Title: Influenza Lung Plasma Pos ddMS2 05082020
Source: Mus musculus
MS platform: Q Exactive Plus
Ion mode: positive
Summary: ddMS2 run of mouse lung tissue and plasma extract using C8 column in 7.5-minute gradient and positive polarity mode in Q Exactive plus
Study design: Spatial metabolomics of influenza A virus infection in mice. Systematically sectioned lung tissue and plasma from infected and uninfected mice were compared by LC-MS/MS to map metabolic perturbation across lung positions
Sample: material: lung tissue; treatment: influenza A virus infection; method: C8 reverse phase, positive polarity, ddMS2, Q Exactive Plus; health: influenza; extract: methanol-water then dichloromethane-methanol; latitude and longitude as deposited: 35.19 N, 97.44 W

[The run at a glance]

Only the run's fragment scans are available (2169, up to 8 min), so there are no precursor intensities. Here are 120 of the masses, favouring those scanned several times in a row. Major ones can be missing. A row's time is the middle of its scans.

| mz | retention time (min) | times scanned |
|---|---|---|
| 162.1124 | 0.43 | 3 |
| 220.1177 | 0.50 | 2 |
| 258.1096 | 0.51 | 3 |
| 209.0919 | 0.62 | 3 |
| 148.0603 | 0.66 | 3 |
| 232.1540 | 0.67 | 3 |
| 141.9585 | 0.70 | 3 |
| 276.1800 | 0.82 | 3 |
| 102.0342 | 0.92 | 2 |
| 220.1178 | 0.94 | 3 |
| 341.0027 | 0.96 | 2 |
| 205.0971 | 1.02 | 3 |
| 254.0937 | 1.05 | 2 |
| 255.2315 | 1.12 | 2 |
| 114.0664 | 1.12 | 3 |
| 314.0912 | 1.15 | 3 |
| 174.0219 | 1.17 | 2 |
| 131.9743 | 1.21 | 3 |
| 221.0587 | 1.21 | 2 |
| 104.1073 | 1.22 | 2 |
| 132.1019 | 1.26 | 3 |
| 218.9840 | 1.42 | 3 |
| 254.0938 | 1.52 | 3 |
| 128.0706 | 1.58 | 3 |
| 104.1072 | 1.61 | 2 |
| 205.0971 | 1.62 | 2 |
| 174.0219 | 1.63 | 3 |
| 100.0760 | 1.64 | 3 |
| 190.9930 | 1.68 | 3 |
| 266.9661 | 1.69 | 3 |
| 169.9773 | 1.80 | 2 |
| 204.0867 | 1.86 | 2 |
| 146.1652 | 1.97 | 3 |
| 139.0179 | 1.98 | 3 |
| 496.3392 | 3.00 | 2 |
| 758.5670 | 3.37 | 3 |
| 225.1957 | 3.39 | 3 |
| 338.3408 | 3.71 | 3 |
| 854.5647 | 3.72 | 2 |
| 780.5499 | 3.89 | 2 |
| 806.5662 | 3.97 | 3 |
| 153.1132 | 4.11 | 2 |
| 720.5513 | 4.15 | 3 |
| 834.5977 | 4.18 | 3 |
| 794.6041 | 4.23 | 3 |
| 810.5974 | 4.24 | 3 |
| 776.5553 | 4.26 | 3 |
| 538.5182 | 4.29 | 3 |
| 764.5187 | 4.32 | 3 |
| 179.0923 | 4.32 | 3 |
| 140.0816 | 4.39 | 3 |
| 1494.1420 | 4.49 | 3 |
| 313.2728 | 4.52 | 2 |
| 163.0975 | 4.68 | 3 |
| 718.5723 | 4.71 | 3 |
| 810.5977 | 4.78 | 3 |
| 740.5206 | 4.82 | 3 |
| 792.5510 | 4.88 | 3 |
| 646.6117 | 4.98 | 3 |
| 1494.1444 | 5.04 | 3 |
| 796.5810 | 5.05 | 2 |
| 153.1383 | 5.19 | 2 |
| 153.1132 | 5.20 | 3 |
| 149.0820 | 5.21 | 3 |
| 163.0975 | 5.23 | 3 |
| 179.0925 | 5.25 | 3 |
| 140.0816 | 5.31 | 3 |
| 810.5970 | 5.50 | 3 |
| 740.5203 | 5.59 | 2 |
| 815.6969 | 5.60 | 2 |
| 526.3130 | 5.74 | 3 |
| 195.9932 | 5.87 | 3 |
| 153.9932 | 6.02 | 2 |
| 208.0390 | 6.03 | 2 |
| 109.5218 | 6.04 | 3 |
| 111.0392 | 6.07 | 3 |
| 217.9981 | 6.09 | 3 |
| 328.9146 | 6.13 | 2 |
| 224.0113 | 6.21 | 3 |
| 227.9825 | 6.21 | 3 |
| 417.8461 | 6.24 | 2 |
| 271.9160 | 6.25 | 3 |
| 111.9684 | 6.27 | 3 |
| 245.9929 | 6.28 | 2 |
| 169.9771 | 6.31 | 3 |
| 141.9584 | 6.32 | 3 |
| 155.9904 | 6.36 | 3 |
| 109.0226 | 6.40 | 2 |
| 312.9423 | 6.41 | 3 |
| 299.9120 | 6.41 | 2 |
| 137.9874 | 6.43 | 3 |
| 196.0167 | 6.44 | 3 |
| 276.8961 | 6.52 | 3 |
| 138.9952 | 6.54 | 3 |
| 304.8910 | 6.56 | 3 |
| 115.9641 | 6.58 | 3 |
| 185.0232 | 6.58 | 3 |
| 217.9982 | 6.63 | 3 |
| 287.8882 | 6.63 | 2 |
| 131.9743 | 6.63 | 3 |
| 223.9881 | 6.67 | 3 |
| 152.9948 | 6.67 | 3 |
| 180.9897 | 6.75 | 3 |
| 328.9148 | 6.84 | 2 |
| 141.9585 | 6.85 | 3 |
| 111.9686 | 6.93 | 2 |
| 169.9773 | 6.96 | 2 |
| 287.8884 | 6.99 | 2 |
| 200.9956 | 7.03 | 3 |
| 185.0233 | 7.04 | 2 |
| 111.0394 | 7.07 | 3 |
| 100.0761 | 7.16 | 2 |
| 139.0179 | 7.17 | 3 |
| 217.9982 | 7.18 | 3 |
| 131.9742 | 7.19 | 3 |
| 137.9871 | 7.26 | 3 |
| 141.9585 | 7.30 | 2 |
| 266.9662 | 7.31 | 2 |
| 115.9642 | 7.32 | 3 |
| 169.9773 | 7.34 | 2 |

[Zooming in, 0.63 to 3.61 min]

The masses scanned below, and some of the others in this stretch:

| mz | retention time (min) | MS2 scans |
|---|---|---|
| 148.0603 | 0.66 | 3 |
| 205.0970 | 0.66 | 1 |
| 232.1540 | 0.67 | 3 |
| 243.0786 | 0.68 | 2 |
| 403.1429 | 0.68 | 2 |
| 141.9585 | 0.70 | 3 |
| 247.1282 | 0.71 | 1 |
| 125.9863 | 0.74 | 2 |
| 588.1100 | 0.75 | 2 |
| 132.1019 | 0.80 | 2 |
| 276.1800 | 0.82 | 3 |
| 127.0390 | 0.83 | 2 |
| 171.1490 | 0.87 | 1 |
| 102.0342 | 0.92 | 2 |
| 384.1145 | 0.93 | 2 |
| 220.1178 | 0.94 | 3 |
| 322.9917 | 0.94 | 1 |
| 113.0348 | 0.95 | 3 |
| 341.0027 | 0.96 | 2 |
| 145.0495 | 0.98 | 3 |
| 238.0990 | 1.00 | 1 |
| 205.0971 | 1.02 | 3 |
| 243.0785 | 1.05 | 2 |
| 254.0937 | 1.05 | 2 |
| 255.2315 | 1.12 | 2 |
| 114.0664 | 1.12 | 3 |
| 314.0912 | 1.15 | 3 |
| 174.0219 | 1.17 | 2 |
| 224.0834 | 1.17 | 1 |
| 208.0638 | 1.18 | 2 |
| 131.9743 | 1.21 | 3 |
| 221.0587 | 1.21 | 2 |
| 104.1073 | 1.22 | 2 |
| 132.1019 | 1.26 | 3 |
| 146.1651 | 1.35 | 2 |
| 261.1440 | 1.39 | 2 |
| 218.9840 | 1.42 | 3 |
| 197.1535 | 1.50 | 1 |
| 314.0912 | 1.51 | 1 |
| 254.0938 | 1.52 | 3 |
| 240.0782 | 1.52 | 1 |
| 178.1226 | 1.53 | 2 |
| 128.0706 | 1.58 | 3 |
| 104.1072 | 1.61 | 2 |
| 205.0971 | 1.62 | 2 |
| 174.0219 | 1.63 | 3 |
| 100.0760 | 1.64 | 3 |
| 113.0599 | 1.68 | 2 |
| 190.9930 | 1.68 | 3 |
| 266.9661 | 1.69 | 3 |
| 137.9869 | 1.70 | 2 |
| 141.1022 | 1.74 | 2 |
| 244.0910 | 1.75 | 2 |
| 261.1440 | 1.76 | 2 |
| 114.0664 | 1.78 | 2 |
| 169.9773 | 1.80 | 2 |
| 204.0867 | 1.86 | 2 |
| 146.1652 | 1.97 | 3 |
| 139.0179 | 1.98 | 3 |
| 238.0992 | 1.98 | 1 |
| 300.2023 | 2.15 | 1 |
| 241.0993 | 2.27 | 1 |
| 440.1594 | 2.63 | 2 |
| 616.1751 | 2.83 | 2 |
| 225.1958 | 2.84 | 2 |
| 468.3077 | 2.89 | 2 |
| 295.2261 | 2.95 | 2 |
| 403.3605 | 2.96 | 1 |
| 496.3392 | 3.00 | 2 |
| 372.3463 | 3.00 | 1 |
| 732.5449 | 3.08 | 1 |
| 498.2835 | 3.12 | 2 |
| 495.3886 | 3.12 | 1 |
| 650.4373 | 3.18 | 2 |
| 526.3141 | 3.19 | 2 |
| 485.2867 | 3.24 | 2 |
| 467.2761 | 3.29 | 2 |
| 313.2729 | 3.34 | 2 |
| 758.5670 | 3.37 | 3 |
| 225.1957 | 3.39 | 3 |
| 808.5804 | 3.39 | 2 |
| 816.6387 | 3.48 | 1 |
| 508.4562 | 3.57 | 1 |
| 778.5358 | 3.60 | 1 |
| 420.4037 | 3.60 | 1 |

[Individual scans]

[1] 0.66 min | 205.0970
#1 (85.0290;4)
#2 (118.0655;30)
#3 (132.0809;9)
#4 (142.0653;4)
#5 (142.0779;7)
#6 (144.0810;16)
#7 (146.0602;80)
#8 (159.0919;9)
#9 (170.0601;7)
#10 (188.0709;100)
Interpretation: Neutral formula C11H12N2O2 ([M+H]+); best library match Tryptophan, SMILES NC(Cc1c[nH]c2ccccc12)C(=O)O. The isomer O=C(O)CNCc1c[nH]c2ccccc12 fits about as well. Compound class: Organoheterocyclic compounds / Indoles and derivatives.
Peaks:
  118.0655 C8H8N+ (C3H5NO2 lost)
  132.0809 C9H10N+ (C2H3NO2 lost)
  142.0653 C10H8N+ (CH5NO2 lost)
  144.0810 C10H10N+ (CH3NO2 lost)
  146.0602 C9H8NO+ (C2H5NO lost)
  159.0919 C10H11N2+ (CH2O2 lost)
  170.0601 C11H8NO+ (H2O + NH3 lost)
  188.0709 C11H10NO2+ (NH3 lost)

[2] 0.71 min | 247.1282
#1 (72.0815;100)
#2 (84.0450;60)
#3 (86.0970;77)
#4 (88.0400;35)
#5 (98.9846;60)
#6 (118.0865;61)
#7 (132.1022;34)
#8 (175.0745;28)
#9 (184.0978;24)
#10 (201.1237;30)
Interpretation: Ion C10H19N2O5+, likely [M+H]+ of C10H18N2O5; structure open. Class: Carboxylic acids and derivatives.
Possible structures for C10H18N2O5 [M+H]+ (probability):
  51% gamma-glutamylvaline, CC(C)C(NC(=O)CCC(N)C(=O)O)C(=O)O
  5% 2-amino-5-[[(1S)-1-carboxybutyl]amino]-5-oxopentanoic acid, CCCC(NC(=O)CCC(N)C(=O)O)C(=O)O
  3% H-glu-val-oh, CC(C)C(NC(=O)C(N)CCC(=O)O)C(=O)O
  41% not listed
Peaks:
  72.0815 C4H10N+ (C6H9NO5 lost)
  84.0450 C4H6NO+ (C6H13NO4 lost)
  86.0970 C5H12N+ (C5H7NO5 lost)
  88.0400 C3H6NO2+ (C7H13NO3 lost)
  118.0865 C5H12NO2+ (C5H7NO3 lost)
  132.1022 C6H14NO2+ (C4H5NO3 lost)
  184.0978 C9H14NO3+ (CH5NO2 lost)
  201.1237 C9H17N2O3+ (CH2O2 lost)

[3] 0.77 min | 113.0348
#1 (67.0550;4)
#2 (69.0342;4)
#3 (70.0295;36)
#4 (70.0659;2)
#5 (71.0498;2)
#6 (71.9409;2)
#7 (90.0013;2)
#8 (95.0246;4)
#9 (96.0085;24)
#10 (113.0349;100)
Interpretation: Level 3: C4H4N2O2 | [M+H]+ | Uracil or isomer | O=c1cc[nH]c(=O)[nH]1. Belongs to Organoheterocyclic compounds / Diazines.
Peaks:
  70.0295 C3H4NO+ (HNCO lost)
  95.0246 C4H3N2O+ (H2O lost)
  96.0085 C4H2NO2+ (NH3 lost)
  113.0349 precursor

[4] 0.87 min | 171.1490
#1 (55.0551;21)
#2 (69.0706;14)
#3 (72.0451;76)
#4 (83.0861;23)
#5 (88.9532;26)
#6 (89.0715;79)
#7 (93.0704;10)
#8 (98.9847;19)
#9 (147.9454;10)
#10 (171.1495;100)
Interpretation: Ion C9H19N2O+, likely [M+H]+ of C9H18N2O; structure open.
Peaks:
  55.0551 C4H7+ (C5H12N2O lost)
  69.0706 C5H9+ (C4H10N2O lost)
  72.0451 C3H6NO+ (C6H13N lost)
  83.0861 C6H11+ (C3H8N2O lost)
  89.0715 C3H9N2O+ (C6H10 lost)
  93.0704 C7H9+
  171.1495 precursor

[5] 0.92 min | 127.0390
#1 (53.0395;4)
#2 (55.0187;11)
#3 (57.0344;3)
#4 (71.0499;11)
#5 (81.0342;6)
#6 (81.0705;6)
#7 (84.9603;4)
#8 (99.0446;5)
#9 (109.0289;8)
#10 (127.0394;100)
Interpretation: The ion is C6H7O3+. Class: Pyrans.
Peaks:
  53.0395 C4H5+ (C2H2O3 lost)
  55.0187 C3H3O+ (C3H4O2 lost)
  57.0344 C3H5O+ (C3H2O2 lost)
  71.0499 C4H7O+ (C2O2 lost)
  81.0342 C5H5O+ (CH2O2 lost)
  99.0446 C5H7O2+ (CO lost)
  109.0289 C6H5O2+ (H2O lost)
  127.0394 precursor

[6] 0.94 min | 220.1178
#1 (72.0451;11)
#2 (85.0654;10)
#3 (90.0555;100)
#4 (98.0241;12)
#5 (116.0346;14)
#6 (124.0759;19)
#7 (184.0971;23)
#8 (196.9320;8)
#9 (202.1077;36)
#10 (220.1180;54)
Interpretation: C9H17NO5, seen as [M+H]+. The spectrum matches pantothenic acid, CC(C)(CO)C(O)C(=O)NCCC(=O)O (MSI level 2). Belongs to Organic oxygen compounds > Organooxygen compounds.
Peaks:
  72.0451 C3H6NO+ (C6H12O4 lost)
  85.0654 C5H9O+ (C4H9NO4 lost)
  90.0555 C3H8NO2+ (C6H10O3 lost)
  98.0241 C4H4NO2+
  116.0346 C4H6NO3+ (C5H12O2 lost)
  124.0759 C7H10NO+
  184.0971 C9H14NO3+ (2 H2O lost)
  202.1077 C9H16NO4+ (H2O lost)
  220.1180 precursor

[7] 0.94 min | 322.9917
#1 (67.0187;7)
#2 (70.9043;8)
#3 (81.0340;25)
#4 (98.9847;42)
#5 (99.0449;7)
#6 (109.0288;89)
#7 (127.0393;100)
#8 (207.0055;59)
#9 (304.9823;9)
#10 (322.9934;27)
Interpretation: The ion is C6H13O11P2+. Class: Organooxygen compounds.
Peaks:
  67.0187 C4H3O+
  81.0340 C5H5O+
  98.9847 H4O4P+
  99.0449 C5H7O2+
  109.0288 C6H5O2+
  127.0393 C6H7O3+
  304.9823 C6H11O10P2+ (H2O lost)
  322.9934 precursor

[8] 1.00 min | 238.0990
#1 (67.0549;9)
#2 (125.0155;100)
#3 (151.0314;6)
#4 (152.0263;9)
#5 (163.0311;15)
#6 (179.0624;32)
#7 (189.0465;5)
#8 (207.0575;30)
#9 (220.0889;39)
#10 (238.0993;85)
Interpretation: [M+H]+, C13H16ClNO, CNC1(c2ccccc2Cl)CCCCC1=O, Ketamine [level 2]. (Benzenoids / Benzene and substituted derivatives).
Peaks:
  67.0549 C5H7+ (C8H10ClNO lost)
  125.0155 C7H6Cl+ chlorobenzyl
  151.0314 C9H8Cl+ (C4H9NO lost)
  152.0263 C8H7ClN+ (C5H10O lost)
  163.0311 C10H8Cl+ (C3H9NO lost)
  179.0624 C11H12Cl+ (C2H5NO lost)
  189.0465 C12H10Cl+
  207.0575 C12H12ClO+ (CH5N lost)
  220.0889 C13H15ClN+ (H2O lost)
  238.0993 precursor

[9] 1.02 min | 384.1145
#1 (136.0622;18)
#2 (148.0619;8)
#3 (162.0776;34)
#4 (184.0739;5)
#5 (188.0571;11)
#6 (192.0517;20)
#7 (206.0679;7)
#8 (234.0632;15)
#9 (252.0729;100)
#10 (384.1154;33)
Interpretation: Putatively S-N6-succinyladenosine (C14H17N5O8, [M+H]+): O=C(O)CC(Nc1ncnc2c1ncn2C1OC(CO)C(O)C1O)C(=O)O Isomers are not excluded. Belongs to Nucleosides, nucleotides, and analogues > Purine nucleosides.
Peaks:
  136.0622 C5H6N5+ protonated adenine
  234.0632 C9H8N5O3+ (C5H10O5 lost)
  384.1154 precursor

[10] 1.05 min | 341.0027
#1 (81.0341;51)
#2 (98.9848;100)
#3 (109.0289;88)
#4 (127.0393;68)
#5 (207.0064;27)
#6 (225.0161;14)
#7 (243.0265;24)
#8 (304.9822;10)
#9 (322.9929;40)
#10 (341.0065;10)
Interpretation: Ion C6H15O12P2+, likely [M+H]+ of C6H14O12P2; structure open. Class: Organooxygen compounds.
Possible structures for C6H14O12P2 [M+H]+ (probability):
  16% 1,6-di-O-phosphono-fructose, O=C(COP(=O)(O)O)C(O)C(O)C(O)COP(=O)(O)O
  14% Fosfructose, O=P(O)(O)OCC1OC(O)(COP(=O)(O)O)C(O)C1O
  9% 1D-Myo-inositol 1,3-bisphosphate, O=P(O)(O)OC1C(O)C(O)C(O)C(OP(=O)(O)O)C1O
  7% Glucose-1,6-diphosphate, O=P(O)(O)OCC1OC(OP(=O)(O)O)C(O)C(O)C1O
  4% O=P(O)(O)OCC1OC(O)C(OP(=O)(O)O)C(O)C1O (in silico)
  50% not listed
Peaks:
  81.0341 C5H5O+
  98.9848 H4O4P+
  109.0289 C6H5O2+
  127.0393 C6H7O3+
  243.0265 C6H12O8P+ (H3PO4 lost)
  304.9822 C6H11O10P2+ (2 H2O lost)
  322.9929 C6H13O11P2+ (H2O lost)
  341.0065 precursor

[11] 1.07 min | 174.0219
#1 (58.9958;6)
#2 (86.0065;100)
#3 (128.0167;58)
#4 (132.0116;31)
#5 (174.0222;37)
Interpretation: Ion C6H8NO3S+, likely [M+H]+ of C6H7NO3S; structure open.
Possible structures for C6H7NO3S [M+H]+ (probability):
  21% CC(=O)C1=NC(C(=O)O)CS1 (in silico)
  7% 7-oxo-4-thia-1-azabicyclo[3.2.0]heptane-2-carboxylic acid, O=C(O)C1CSC2CC(=O)N21
  72% not listed
Peaks:
  58.9958 C2H3S+ (C4H5NO3 lost)
  86.0065 C3H4NS+ (C3H4O3 lost)
  128.0167 C5H6NOS+ (CH2O2 lost)
  132.0116 C4H6NO2S+ (C2H2O lost)
  174.0222 precursor

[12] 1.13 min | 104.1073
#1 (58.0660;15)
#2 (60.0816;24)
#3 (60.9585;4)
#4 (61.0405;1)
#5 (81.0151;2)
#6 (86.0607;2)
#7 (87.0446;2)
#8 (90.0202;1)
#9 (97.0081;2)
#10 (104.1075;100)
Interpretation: The ion is C5H14NO+. Class: Organonitrogen compounds.
Peaks:
  58.0660 C3H8N+ (C2H6O lost)
  60.0816 C3H10N+ (C2H4O lost)
  104.1075 precursor

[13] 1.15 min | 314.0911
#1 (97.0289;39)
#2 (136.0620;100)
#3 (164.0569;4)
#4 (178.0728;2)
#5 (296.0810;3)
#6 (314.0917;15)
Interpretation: 5'-Deoxy-5'-(methylsulfinyl)adenosine, C11H15N5O4S, [M+H]+, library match (level 2). SMILES OC1C(O)C(CS(C)=O)OC1n1cnc2c(N)ncnc21. Belongs to 5'-deoxyribonucleosides.
Peaks:
  97.0289 C5H5O2+
  164.0569 C6H6N5O+ (C5H10O3S lost)
  178.0728 C7H8N5O+ (C4H8O3S lost)
  314.0917 precursor

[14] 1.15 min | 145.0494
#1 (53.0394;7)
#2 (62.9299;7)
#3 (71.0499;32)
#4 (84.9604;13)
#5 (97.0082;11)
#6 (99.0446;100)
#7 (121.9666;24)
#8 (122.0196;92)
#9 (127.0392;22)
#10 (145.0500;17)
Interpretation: The ion is C6H9O4+.
Peaks:
  53.0394 C4H5+ (C2H4O4 lost)
  71.0499 C4H7O+ (C2H2O3 lost)
  99.0446 C5H7O2+ (CH2O2 lost)
  127.0392 C6H7O3+ (H2O lost)
  145.0500 precursor

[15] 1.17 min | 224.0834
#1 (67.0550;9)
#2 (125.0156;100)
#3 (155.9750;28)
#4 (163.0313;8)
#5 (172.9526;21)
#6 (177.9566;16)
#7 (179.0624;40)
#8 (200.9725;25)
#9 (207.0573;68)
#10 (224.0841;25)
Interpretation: The ion is C12H15ClNO+. Class: Benzene and substituted derivatives.
Peaks:
  67.0550 C5H7+ (C7H8ClNO lost)
  125.0156 C7H6Cl+ (C5H9NO lost)
  163.0313 C10H8Cl+ (C2H7NO lost)
  179.0624 C11H12Cl+ (CH3NO lost)
  207.0573 C12H12ClO+ (NH3 lost)
  224.0841 precursor

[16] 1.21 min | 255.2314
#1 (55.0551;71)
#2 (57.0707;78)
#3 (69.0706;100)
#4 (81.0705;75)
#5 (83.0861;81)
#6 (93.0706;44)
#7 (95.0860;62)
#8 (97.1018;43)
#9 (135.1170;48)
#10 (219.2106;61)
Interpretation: The ion is C16H31O2+. Class: Fatty Acyls.
Peaks:
  55.0551 C4H7+
  57.0707 C4H9+ (C12H22O2 lost)
  69.0706 C5H9+ (C11H22O2 lost)
  81.0705 C6H9+ (C10H22O2 lost)
  83.0861 C6H11+ (C10H20O2 lost)
  93.0706 C7H9+
  95.0860 C7H11+ (C9H20O2 lost)
  97.1018 C7H13+ (C9H18O2 lost)
  135.1170 C10H15+
  219.2106 C16H27+ (2 H2O lost)

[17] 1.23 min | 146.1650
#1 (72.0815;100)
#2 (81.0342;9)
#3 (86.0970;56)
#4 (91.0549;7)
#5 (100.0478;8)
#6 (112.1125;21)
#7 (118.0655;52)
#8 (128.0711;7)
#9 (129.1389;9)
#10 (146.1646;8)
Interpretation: [M+H]+ of C7H19N3: spermidine, NCCCCNCCCN. Class: Organonitrogen compounds.
Possible structures for C7H19N3 [M+H]+ (probability):
  91% spermidine, NCCCCNCCCN
  9% not listed
Peaks:
  72.0815 C4H10N+ (C3H10N2 lost)
  86.0970 C5H12N+ (C2H8N2 lost)
  129.1389 C7H17N2+ (NH3 lost)
  146.1646 precursor

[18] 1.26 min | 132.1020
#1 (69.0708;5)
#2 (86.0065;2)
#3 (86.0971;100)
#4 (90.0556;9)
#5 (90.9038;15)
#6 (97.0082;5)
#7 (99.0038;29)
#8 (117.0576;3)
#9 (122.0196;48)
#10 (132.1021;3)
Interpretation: Ion C6H14NO2+, likely [M+H]+ of C6H13NO2; structure open. Class: Carboxylic acids and derivatives.
Possible structures for C6H13NO2 [M+H]+ (probability):
  25% Leucine, CC(C)CC(N)C(=O)O
  13% Isoleucine, CCC(C)C(N)C(=O)O
  3% Norleucine, CCCCC(N)C(=O)O
  59% not listed
Peaks:
  69.0708 C5H9+ (CH5NO2 lost)
  86.0971 C5H12N+ (CH2O2 lost)
  90.0556 C3H8NO2+ (C3H6 lost)
  132.1021 precursor

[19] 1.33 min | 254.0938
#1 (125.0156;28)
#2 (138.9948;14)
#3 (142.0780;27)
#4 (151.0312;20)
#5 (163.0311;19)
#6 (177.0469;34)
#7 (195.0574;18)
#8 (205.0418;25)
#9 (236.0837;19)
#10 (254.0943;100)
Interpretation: Ion C13H17ClNO2+, likely [M+H]+ of C13H16ClNO2; structure open.
Possible structures for C13H16ClNO2 [M+H]+ (probability):
  29% Cyclohexanone, 2-(2-chlorophenyl)-6-hydroxy-2-(methylamino), CNC1(c2ccccc2Cl)CCCC(O)C1=O
  18% CNC1(c2ccccc2Cl)CCC(O)CC1=O
  13% 4-Hydroxyketamine, CNC1(c2ccccc2Cl)CC(O)CCC1=O
  40% not listed
Peaks:
  125.0156 C7H6Cl+ (C6H11NO2 lost)
  138.9948 C7H4ClO+ (C6H13NO lost)
  142.0780 C11H10+•
  151.0312 C9H8Cl+ (C4H9NO2 lost)
  163.0311 C10H8Cl+ (C3H9NO2 lost)
  177.0469 C11H10Cl+ (C2H7NO2 lost)
  195.0574 C11H12ClO+ (C2H5NO lost)
  205.0418 C12H10ClO+
  236.0837 C13H15ClNO+ (H2O lost)
  254.0943 precursor

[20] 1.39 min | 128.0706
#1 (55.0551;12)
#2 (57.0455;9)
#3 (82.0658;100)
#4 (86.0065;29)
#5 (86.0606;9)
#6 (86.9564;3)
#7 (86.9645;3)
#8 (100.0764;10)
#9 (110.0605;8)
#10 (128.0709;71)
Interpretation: The ion is C6H10NO2+.
Peaks:
  55.0551 C4H7+ (C2H3NO2 lost)
  82.0658 C5H8N+ (CH2O2 lost)
  86.0606 C4H8NO+ (C2H2O lost)
  100.0764 C5H10NO+ (CO lost)
  110.0605 C6H8NO+ (H2O lost)
  128.0709 precursor

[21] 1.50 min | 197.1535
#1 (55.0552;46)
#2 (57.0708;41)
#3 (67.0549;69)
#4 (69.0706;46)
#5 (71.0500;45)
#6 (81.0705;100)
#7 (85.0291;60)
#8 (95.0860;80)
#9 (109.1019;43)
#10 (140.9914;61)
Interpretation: The ion is C12H21O2+.
Peaks:
  55.0552 C4H7+ (C8H14O2 lost)
  57.0708 C4H9+ (C8H12O2 lost)
  67.0549 C5H7+ (C7H14O2 lost)
  69.0706 C5H9+ (C7H12O2 lost)
  71.0500 C4H7O+ (C8H14O lost)
  81.0705 C6H9+ (C6H12O2 lost)
  85.0291 C4H5O2+ (C8H16 lost)
  95.0860 C7H11+ (C5H10O2 lost)
  109.1019 C8H13+ (C4H8O2 lost)

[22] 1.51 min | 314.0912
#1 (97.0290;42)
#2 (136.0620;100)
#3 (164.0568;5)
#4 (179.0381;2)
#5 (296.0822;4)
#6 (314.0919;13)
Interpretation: Putatively 5'-Deoxy-5'-(methylsulfinyl)adenosine (C11H15N5O4S, [M+H]+): CS(=O)CC1OC(n2cnc3c(N)ncnc32)C(O)C1O Regioisomers cannot be ruled out by MS2. (5'-deoxyribonucleosides).
Peaks:
  97.0290 C5H5O2+
  136.0620 C5H6N5+ protonated adenine
  164.0568 C6H6N5O+ (C5H10O3S lost)
  314.0919 precursor

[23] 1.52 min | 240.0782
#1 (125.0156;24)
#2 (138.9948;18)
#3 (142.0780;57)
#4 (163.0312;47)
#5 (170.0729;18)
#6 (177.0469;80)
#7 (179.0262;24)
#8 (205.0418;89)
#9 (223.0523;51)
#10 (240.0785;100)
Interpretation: The ion is C12H15ClNO2+. Class: Benzene and substituted derivatives.
Peaks:
  125.0156 C7H6Cl+ (C5H9NO2 lost)
  138.9948 C7H4ClO+ (C5H11NO lost)
  142.0780 C11H10+•
  163.0312 C10H8Cl+ (C2H7NO2 lost)
  170.0729 C9H13ClN+ (C3H2O2 lost)
  177.0469 C11H10Cl+ (CH5NO2 lost)
  179.0262 C10H8ClO+ (C2H7NO lost)
  205.0418 C12H10ClO+ (H2O + NH3 lost)
  223.0523 C12H12ClO2+ (NH3 lost)
  240.0785 precursor

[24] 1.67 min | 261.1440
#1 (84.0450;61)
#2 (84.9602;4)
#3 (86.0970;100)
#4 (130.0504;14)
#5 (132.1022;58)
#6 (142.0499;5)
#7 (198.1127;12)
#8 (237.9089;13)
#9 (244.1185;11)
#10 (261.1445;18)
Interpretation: Putatively gamma-Glutamylleucine (C11H20N2O5, [M+H]+): C(=O)(CCC(N)C(=O)O)NC(CC(C)C)C(=O)O No standard was run, so an isomer is possible. Compound class: Organic acids and derivatives > Carboxylic acids and derivatives.
Peaks:
  84.0450 C4H6NO+ (C7H15NO4 lost)
  86.0970 C5H12N+ (C6H9NO5 lost)
  130.0504 C5H8NO3+ (C6H13NO2 lost)
  132.1022 C6H14NO2+ (C5H7NO3 lost)
  142.0499 C6H8NO3+ (C5H13NO2 lost)
  198.1127 C10H16NO3+ (CH5NO2 lost)
  244.1185 C11H18NO5+ (NH3 lost)
  261.1445 precursor

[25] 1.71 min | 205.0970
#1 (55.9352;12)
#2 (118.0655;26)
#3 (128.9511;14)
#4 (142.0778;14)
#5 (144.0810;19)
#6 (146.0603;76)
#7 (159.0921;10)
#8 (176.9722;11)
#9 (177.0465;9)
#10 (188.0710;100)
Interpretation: [M+H]+ of C11H12N2O2. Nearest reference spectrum Tryptophan, c1[nH]c2ccccc2c1CC(N)C(=O)O; the fit is partial, so an isomer is as likely. Ambiguous: O=C(O)CNCc1c[nH]c2ccccc12 fits too. Belongs to Organoheterocyclic compounds / Indoles and derivatives.
Peaks:
  118.0655 C8H8N+ (C3H5NO2 lost)
  144.0810 C10H10N+ (CH3NO2 lost)
  146.0603 C9H8NO+ (C2H5NO lost)
  159.0921 C10H11N2+ (CH2O2 lost)
  188.0710 C11H10NO2+ (NH3 lost)

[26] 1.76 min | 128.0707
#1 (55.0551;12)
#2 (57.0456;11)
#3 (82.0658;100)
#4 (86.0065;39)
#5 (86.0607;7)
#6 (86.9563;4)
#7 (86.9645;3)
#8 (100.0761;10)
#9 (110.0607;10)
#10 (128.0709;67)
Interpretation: The ion is C6H10NO2+.
Peaks:
  55.0551 C4H7+ (C2H3NO2 lost)
  82.0658 C5H8N+ (CH2O2 lost)
  86.0607 C4H8NO+ (C2H2O lost)
  100.0761 C5H10NO+ (CO lost)
  110.0607 C6H8NO+ (H2O lost)
  128.0709 precursor

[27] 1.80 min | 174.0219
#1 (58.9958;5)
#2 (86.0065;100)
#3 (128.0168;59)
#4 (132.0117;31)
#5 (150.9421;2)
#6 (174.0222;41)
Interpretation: Ion C6H8NO3S+, likely [M+H]+ of C6H7NO3S; structure open.
Possible structures for C6H7NO3S [M+H]+ (probability):
  21% CC(=O)C1=NC(C(=O)O)CS1 (in silico)
  7% 7-oxo-4-thia-1-azabicyclo[3.2.0]heptane-2-carboxylic acid, O=C(O)C1CSC2CC(=O)N21
  72% not listed
Peaks:
  58.9958 C2H3S+ (C4H5NO3 lost)
  86.0065 C3H4NS+ (C3H4O3 lost)
  128.0168 C5H6NOS+ (CH2O2 lost)
  132.0117 C4H6NO2S+ (C2H2O lost)
  174.0222 precursor

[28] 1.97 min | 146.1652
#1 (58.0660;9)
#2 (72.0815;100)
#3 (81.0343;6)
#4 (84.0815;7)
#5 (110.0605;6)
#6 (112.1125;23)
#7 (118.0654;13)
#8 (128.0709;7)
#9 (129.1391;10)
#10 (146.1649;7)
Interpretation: [M+H]+ of C7H19N3: spermidine, NCCCCNCCCN. Class: Organonitrogen compounds.
Possible structures for C7H19N3 [M+H]+ (probability):
  92% spermidine, NCCCCNCCCN
  8% not listed
Peaks:
  58.0660 C3H8N+ (C4H12N2 lost)
  72.0815 C4H10N+ (C3H10N2 lost)
  129.1391 C7H17N2+ (NH3 lost)
  146.1649 precursor

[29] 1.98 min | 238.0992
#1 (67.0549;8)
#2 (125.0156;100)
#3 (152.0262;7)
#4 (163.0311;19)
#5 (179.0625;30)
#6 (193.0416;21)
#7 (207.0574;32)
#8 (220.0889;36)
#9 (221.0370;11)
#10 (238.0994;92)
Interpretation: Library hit: Ketamine; C13H16ClNO; [M+H]+; CNC1(c2ccccc2Cl)CCCCC1=O. Belongs to Benzenoids / Benzene and substituted derivatives.
Peaks:
  67.0549 C5H7+ (C8H10ClNO lost)
  125.0156 C7H6Cl+ chlorobenzyl
  152.0262 C8H7ClN+ (C5H10O lost)
  163.0311 C10H8Cl+ (C3H9NO lost)
  179.0625 C11H12Cl+ (C2H5NO lost)
  207.0574 C12H12ClO+ (CH5N lost)
  220.0889 C13H15ClN+ (H2O lost)
  238.0994 precursor

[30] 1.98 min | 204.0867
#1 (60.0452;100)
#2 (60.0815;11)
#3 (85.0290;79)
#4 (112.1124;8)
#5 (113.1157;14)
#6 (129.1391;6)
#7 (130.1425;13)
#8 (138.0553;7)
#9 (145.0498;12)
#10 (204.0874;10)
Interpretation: The ion is C8H14NO5+.
Peaks:
  60.0452 C2H6NO+ (C6H8O4 lost)
  60.0815 C3H10N+ (C5H4O5 lost)
  85.0290 C4H5O2+ (C4H9NO3 lost)
  138.0553 C7H8NO2+
  145.0498 C6H9O4+ (C2H5NO lost)
  204.0874 precursor

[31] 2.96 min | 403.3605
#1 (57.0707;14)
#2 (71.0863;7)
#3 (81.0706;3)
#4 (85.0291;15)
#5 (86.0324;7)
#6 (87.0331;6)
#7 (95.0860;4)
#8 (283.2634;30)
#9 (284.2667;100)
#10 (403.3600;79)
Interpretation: By mass alone: 85.0291 C4H5O2+, 71.0863 C5H11+, 57.0707 C4H9+. No confident formula. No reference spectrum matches.

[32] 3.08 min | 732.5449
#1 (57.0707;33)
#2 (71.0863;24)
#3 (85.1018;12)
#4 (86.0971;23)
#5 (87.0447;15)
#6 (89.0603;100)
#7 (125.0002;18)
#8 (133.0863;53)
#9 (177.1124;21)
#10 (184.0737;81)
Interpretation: By mass alone: 89.0603 C4H9O2+, 87.0447 C4H7O2+, 86.0971 C5H12N+, 85.1018 C6H13+, 71.0863 C5H11+, 57.0707 C4H9+. Possible markers: 89.0603 (polyethylene glycol unit). No confident formula. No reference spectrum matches.

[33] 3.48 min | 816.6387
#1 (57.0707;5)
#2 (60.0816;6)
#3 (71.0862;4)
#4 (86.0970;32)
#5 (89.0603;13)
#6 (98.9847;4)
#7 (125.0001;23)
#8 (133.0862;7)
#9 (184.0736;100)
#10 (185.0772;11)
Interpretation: By mass alone: 89.0603 C4H9O2+, 86.0970 C5H12N+, 60.0816 C3H10N+. No confident formula. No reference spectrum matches.

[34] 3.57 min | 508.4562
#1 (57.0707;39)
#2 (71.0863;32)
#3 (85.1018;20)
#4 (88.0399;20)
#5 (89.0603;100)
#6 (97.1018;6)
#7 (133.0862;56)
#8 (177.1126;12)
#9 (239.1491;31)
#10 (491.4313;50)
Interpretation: Tentatively 2-[2-[2-[2-(2-octadecoxyethoxy)ethoxy]ethoxy]ethoxy]ethanol, CCCCCCCCCCCCCCCCCCOCCOCCOCCOCCOCCO or a related isomer (C28H58O6, [M+NH4]+). Class: Organooxygen compounds.
Peaks:
  57.0707 C4H9+
  71.0863 C5H11+
  85.1018 C6H13+
  97.1018 C7H13+
  239.1491 C10H23O6+
  491.4313 C28H59O6+ (NH3 lost)

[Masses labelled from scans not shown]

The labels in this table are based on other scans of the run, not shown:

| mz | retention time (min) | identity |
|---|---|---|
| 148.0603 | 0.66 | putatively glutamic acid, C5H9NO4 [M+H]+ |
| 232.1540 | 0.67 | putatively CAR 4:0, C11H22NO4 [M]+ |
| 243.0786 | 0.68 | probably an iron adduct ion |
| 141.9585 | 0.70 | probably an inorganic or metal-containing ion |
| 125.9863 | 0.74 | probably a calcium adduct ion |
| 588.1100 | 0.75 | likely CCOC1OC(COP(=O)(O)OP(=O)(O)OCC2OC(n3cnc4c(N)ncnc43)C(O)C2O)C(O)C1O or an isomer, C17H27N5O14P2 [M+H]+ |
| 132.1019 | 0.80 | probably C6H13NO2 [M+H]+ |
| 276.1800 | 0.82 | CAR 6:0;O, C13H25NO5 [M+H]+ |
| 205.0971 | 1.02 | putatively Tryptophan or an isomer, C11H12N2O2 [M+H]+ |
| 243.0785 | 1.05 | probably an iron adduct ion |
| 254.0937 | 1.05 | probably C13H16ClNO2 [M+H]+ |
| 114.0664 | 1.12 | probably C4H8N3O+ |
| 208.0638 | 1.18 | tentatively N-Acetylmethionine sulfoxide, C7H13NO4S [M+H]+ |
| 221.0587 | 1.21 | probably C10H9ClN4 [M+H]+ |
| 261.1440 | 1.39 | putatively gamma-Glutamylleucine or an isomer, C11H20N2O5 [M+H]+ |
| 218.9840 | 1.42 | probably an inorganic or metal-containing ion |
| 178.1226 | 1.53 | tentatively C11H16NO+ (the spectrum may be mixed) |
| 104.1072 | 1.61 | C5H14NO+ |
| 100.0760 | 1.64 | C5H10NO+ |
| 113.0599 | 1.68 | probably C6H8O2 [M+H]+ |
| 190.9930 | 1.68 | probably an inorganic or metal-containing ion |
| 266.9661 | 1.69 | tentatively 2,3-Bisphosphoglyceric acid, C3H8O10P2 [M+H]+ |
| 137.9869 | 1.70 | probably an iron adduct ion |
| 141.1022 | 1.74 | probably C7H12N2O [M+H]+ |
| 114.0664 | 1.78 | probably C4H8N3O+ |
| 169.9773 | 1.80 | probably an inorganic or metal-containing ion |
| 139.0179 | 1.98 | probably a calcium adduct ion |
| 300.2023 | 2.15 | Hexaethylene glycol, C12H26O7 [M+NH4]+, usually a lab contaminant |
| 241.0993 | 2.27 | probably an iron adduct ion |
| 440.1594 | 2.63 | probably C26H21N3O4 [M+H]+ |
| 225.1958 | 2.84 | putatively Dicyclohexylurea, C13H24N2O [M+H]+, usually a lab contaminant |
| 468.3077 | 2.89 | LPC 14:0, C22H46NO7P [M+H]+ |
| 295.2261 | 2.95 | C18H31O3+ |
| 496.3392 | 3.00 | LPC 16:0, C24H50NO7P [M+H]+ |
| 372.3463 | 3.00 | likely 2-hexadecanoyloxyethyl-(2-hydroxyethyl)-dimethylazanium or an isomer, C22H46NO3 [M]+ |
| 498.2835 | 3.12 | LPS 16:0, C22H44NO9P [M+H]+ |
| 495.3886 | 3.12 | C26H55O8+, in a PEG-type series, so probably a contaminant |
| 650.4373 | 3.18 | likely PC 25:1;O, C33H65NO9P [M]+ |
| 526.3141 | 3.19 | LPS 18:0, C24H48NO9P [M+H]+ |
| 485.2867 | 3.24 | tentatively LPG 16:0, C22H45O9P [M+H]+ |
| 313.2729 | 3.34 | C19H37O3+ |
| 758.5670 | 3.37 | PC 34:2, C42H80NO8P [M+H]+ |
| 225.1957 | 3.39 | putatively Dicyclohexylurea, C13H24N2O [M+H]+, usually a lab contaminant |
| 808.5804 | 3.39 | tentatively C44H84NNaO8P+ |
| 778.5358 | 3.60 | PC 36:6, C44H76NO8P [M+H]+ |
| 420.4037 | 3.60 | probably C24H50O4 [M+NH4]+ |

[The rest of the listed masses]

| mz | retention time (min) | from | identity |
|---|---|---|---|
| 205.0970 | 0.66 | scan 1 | putatively Tryptophan or an isomer, C11H12N2O2 [M+H]+ |
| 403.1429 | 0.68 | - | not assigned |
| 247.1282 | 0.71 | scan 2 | probably C10H18N2O5 [M+H]+ |
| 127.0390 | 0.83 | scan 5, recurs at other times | C6H7O3+ (perhaps background, or a peak's tail) |
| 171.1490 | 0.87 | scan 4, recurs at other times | probably C9H18N2O [M+H]+ (perhaps background, or a peak's tail) |
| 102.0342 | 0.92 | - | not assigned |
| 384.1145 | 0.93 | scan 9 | putatively S-N6-succinyladenosine, C14H17N5O8 [M+H]+ |
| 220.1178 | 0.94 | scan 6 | putatively pantothenic acid, C9H17NO5 [M+H]+ |
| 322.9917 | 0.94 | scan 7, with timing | probably [M+H-H2O]+ of the molecule that gives 341.0027 (C6H14O12P2) |
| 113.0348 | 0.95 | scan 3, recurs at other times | tentatively Uracil or an isomer, C4H4N2O2 [M+H]+ (perhaps background, or a peak's tail) |
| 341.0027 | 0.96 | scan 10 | probably C6H14O12P2 [M+H]+ |
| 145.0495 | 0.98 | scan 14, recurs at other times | C6H9O4+ (perhaps background, or a peak's tail) |
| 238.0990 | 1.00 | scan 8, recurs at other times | putatively Ketamine, C13H16ClNO [M+H]+ (perhaps background, or a peak's tail) |
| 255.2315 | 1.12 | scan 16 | C16H31O2+ |
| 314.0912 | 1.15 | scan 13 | putatively 5'-Deoxy-5'-(methylsulfinyl)adenosine, C11H15N5O4S [M+H]+ |
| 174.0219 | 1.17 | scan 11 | probably C6H7NO3S [M+H]+ |
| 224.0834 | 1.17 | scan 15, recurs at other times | C12H15ClNO+ (perhaps background, or a peak's tail) |
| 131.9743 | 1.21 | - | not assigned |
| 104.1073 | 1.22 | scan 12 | C5H14NO+ |
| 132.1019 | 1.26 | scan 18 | probably C6H13NO2 [M+H]+ |
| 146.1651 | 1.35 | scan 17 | spermidine, C7H19N3 [M+H]+ |
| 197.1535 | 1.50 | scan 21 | C12H21O2+ |
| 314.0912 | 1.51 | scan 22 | putatively 5'-Deoxy-5'-(methylsulfinyl)adenosine, C11H15N5O4S [M+H]+ |
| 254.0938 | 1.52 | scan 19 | probably C13H16ClNO2 [M+H]+ |
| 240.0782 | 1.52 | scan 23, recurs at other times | C12H15ClNO2+ (perhaps background, or a peak's tail) |
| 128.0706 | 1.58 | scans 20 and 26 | C6H10NO2+ |
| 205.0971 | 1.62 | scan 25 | tentatively Tryptophan or an isomer, C11H12N2O2 [M+H]+ |
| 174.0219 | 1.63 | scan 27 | probably C6H7NO3S [M+H]+ |
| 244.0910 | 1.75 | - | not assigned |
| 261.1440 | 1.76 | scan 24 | putatively gamma-Glutamylleucine or an isomer, C11H20N2O5 [M+H]+ |
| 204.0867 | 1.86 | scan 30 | C8H14NO5+ |
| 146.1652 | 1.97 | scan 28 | spermidine, C7H19N3 [M+H]+ |
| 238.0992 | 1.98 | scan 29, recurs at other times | putatively Ketamine, C13H16ClNO [M+H]+ (perhaps background, or a peak's tail) |
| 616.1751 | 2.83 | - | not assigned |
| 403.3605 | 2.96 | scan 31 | not assigned |
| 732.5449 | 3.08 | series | likely an ethoxylated polymer, in a series 44.026 Da apart in neutral mass |
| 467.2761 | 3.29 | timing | probably [M+H-H2O]+ of the molecule that gives 485.2867 (tentatively LPG 16:0) |
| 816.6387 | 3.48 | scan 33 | not assigned |
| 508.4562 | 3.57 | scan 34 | tentatively 2-[2-[2-[2-(2-octadecoxyethoxy)ethoxy]ethoxy]ethoxy]ethanol or an isomer, C28H58O6 [M+NH4]+, usually a lab contaminant |

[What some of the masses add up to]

- At 0.96 min, 2 masses probably come from one molecule, C6H14O12P2: 341.0027 [M+H]+ and 322.9917 [M+H-H2O]+.
- At 3.24 min, 2 masses probably come from one molecule, tentatively LPG 16:0 (C22H45O9P): 485.2867 [M+H]+ and 467.2761 [M+H-H2O]+.